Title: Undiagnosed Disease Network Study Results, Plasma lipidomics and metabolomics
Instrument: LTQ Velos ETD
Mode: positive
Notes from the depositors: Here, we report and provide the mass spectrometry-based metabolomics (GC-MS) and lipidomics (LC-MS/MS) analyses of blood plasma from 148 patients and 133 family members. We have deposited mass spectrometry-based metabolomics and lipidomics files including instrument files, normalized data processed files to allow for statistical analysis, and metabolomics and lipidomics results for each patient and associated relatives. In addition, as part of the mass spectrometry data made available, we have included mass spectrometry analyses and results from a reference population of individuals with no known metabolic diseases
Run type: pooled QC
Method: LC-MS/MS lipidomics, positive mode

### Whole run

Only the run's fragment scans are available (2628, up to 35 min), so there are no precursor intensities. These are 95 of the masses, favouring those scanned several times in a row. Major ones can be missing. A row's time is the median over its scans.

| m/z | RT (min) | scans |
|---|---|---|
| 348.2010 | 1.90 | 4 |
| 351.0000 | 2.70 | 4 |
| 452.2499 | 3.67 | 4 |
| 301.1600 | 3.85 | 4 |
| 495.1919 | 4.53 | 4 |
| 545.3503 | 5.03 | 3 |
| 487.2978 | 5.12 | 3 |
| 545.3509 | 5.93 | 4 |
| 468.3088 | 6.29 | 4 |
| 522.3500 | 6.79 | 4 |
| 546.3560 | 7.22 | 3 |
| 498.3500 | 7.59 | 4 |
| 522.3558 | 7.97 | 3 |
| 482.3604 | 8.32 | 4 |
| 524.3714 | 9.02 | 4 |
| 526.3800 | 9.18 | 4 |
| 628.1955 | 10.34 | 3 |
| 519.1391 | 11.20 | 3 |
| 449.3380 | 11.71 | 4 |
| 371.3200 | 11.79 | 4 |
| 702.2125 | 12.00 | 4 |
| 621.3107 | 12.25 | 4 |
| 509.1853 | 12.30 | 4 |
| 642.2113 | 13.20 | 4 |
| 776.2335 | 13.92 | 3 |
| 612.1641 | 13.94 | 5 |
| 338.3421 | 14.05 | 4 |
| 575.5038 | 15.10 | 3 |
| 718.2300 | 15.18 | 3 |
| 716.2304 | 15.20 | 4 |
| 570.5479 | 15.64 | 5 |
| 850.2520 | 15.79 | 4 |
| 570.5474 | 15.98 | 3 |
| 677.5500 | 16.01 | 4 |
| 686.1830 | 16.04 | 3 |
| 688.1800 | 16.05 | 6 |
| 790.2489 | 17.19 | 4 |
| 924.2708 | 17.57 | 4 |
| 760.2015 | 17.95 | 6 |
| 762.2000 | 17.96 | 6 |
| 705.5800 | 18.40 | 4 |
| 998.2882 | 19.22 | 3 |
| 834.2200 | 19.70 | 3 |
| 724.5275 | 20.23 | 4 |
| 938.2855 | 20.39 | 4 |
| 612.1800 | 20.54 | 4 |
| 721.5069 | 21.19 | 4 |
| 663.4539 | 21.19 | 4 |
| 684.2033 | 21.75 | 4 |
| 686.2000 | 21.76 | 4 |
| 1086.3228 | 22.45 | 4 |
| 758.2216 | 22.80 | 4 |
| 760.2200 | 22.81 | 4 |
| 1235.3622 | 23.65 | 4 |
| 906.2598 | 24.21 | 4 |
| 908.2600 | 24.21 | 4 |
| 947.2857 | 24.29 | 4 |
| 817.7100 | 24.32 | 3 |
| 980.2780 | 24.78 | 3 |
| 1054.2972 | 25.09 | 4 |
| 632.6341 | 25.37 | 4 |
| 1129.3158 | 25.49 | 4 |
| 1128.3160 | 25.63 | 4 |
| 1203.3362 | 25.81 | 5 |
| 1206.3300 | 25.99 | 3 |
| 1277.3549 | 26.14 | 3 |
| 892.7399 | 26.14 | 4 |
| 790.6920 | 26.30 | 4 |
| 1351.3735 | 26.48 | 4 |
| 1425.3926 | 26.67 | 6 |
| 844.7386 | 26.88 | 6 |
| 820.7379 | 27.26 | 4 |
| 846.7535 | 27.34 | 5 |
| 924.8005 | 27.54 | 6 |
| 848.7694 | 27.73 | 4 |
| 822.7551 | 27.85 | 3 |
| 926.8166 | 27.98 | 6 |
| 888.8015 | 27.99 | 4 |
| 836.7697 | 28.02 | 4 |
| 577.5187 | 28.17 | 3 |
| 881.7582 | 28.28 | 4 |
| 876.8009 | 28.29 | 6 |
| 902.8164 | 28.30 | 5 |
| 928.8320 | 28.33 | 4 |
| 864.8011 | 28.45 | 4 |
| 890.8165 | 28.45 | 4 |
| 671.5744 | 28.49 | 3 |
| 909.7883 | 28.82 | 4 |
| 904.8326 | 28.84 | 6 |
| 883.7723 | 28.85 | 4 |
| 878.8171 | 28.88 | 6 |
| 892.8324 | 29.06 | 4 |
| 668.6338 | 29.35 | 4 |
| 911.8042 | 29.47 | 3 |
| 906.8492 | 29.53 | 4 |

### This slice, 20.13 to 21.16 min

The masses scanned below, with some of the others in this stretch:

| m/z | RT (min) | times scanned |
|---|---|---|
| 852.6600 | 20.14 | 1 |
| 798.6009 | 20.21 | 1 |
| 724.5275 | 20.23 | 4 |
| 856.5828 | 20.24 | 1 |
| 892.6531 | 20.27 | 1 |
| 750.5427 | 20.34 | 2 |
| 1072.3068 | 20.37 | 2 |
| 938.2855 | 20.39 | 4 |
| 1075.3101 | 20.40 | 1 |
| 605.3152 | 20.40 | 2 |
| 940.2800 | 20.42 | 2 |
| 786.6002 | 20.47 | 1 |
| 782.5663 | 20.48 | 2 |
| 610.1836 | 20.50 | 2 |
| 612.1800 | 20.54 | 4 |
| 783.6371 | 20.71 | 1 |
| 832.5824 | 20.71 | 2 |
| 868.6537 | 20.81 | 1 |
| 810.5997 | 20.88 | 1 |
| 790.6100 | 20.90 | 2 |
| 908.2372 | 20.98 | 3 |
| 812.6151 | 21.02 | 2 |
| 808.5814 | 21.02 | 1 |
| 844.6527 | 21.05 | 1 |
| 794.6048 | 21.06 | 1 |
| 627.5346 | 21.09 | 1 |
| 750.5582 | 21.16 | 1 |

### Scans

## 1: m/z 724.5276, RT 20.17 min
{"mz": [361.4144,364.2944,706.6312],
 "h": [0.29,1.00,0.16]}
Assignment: Best ion formula, uncertain: C41H75NO7P+. This scan alone may not settle the call.

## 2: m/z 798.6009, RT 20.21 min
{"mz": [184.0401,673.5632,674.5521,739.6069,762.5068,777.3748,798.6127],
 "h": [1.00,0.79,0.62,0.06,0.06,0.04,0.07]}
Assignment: Ion C45H85NO8P+, likely [M+H]+ of C45H84NO8P; structure open. Confidence 0.90. Class: Glycerophospholipids. This scan alone may not settle the call.

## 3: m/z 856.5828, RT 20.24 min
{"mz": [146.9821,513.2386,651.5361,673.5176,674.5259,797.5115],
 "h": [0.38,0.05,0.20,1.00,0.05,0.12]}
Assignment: Fragment formulas: 797.5115 C45H75NaO8P+, 513.2386 C27H39NaO6P+, 146.9821 C2H5NaO4P+. Tentatively the lipid PC 40:6 (C48H84NO8P, [M+Na]+). Confidence 0.61.

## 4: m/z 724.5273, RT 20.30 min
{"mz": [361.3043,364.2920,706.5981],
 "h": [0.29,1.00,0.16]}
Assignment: Best ion formula, uncertain: C41H75NO7P+. This scan alone may not settle the call.

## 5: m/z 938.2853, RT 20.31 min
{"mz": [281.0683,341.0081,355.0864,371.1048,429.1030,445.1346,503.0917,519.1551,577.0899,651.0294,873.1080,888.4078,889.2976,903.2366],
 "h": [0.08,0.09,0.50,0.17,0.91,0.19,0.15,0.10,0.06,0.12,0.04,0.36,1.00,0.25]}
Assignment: Reads as siloxane background ion. This scan alone may not settle the call. Confidence 0.93.

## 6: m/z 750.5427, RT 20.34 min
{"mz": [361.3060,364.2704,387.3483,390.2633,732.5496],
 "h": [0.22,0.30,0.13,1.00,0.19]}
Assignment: Assigned ions: 390.2633 C23H36NO4+, 387.3483 C23H47O4+. Best ion formula, uncertain: C43H77NO7P+. Confidence 0.80.

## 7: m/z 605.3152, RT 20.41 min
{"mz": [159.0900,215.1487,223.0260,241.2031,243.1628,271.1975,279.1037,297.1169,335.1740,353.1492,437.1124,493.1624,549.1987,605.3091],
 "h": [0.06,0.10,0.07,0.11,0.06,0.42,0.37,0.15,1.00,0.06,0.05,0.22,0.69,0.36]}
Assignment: Ion formula C33H51O6P2+; adduct and structure open. This scan alone may not settle the call.

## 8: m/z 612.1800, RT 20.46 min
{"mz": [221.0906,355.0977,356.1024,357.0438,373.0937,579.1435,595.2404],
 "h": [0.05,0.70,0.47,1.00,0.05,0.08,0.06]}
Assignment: Reads as siloxane background ion. This scan alone may not settle the call. Confidence 0.90.

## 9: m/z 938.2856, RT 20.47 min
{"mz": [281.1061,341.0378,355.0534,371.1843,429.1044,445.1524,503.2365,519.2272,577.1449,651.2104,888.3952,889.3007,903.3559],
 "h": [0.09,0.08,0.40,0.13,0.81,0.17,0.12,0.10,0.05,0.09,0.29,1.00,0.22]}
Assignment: Reads as siloxane background ion. This scan alone may not settle the call. Confidence 0.93.

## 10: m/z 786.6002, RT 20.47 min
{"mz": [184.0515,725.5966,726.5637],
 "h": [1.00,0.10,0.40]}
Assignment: Ion formula C44H85NO8P+; adduct and structure open. This scan alone may not settle the call. Confidence 0.92.

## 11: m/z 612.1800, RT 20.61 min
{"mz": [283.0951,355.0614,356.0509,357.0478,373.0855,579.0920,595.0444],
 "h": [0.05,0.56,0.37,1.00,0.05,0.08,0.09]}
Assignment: Reads as siloxane background ion. This scan alone may not settle the call. Confidence 0.90.

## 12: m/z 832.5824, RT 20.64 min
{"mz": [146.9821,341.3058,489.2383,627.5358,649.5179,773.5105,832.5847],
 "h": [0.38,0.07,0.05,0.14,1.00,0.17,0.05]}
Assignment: Fragments: 773.5105 C43H75NaO8P+, 489.2383 C25H39NaO6P+, 341.3058 C21H41O3+, 146.9821 C2H5NaO4P+. Tentatively the lipid PC 38:4 (C46H84NO8P, [M+Na]+). Confidence 0.50.

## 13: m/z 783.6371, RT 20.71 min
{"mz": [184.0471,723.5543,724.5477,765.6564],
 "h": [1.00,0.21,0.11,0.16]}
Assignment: Best ion formula, uncertain: C45H88N2O6P+. This scan alone may not settle the call.

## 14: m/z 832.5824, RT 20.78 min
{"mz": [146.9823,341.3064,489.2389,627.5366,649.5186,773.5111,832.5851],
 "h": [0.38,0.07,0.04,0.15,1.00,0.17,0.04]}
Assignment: Fragments: 773.5111 C43H75NaO8P+, 627.5366 C41H71O4+, 146.9823 C2H5NaO4P+. Tentatively the lipid PC 38:4 (C46H84NO8P, [M+Na]+). Confidence 0.50.

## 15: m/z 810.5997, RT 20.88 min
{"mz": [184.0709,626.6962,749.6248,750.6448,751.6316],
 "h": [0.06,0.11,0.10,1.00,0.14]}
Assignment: Best ion formula, uncertain: C46H85NO8P+. Some main peaks are unassigned, so the spectrum may be mixed.

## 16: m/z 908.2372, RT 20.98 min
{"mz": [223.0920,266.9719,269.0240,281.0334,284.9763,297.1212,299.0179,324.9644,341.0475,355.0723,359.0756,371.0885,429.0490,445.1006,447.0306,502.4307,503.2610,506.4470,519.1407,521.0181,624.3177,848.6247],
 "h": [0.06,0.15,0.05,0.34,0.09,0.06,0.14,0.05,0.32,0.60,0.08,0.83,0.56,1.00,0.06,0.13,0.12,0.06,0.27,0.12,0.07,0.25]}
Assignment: Reads as siloxane background ion. This scan alone may not settle the call. Confidence 0.93.

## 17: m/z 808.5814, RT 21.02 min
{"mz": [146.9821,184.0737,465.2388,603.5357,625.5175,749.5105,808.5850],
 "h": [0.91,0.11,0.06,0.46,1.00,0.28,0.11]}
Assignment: Assigned product ions: 749.5105 C41H75NaO8P+, 465.2388 C23H39NaO6P+, 146.9821 C2H5NaO4P+. Ion formula C44H84NNaO8P+; adduct and structure open. Confidence 0.95. Class: Glycerophospholipids.

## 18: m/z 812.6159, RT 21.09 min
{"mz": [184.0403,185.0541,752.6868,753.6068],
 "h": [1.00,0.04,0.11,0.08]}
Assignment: Tentatively the lipid PC 38:3 (C46H86NO8P, [M+H]+). This scan alone may not settle the call. Confidence 0.70.

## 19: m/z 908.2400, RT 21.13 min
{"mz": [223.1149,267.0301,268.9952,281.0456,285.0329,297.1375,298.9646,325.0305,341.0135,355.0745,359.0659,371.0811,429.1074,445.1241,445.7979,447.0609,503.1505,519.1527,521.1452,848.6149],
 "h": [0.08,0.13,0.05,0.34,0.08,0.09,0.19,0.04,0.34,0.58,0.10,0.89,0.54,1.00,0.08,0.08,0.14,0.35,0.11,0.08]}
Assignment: Reads as siloxane background ion. This scan alone may not settle the call. Confidence 0.93.

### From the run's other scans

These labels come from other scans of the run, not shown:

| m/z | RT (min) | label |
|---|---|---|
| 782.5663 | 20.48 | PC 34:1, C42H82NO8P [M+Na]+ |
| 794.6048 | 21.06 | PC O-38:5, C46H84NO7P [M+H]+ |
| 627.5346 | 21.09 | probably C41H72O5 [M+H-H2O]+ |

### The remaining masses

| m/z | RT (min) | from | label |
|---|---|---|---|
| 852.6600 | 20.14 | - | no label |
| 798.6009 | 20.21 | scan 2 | probably C45H84NO8P [M+H]+ |
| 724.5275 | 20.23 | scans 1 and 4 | tentatively C41H75NO7P+ |
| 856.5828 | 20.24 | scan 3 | tentatively PC 40:6, C48H84NO8P [M+Na]+ |
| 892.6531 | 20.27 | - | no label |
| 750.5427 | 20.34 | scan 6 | tentatively C43H77NO7P+ |
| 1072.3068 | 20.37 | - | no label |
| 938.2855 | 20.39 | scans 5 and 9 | probably a siloxane background ion |
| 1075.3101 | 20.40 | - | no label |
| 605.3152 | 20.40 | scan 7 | probably C33H51O6P2+ |
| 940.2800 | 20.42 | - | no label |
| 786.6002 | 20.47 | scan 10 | probably C44H85NO8P+ |
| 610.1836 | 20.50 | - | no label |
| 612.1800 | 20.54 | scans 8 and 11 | probably a siloxane background ion |
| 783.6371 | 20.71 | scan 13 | tentatively C45H88N2O6P+ |
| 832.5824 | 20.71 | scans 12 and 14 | tentatively PC 38:4, C46H84NO8P [M+Na]+ |
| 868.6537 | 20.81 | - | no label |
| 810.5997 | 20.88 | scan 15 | tentatively C46H85NO8P+ (the spectrum may be mixed) |
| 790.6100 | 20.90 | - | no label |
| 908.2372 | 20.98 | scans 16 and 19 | probably a siloxane background ion |
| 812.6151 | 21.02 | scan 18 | tentatively PC 38:3, C46H86NO8P [M+H]+ |
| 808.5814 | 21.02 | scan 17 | C44H84NNaO8P+ |
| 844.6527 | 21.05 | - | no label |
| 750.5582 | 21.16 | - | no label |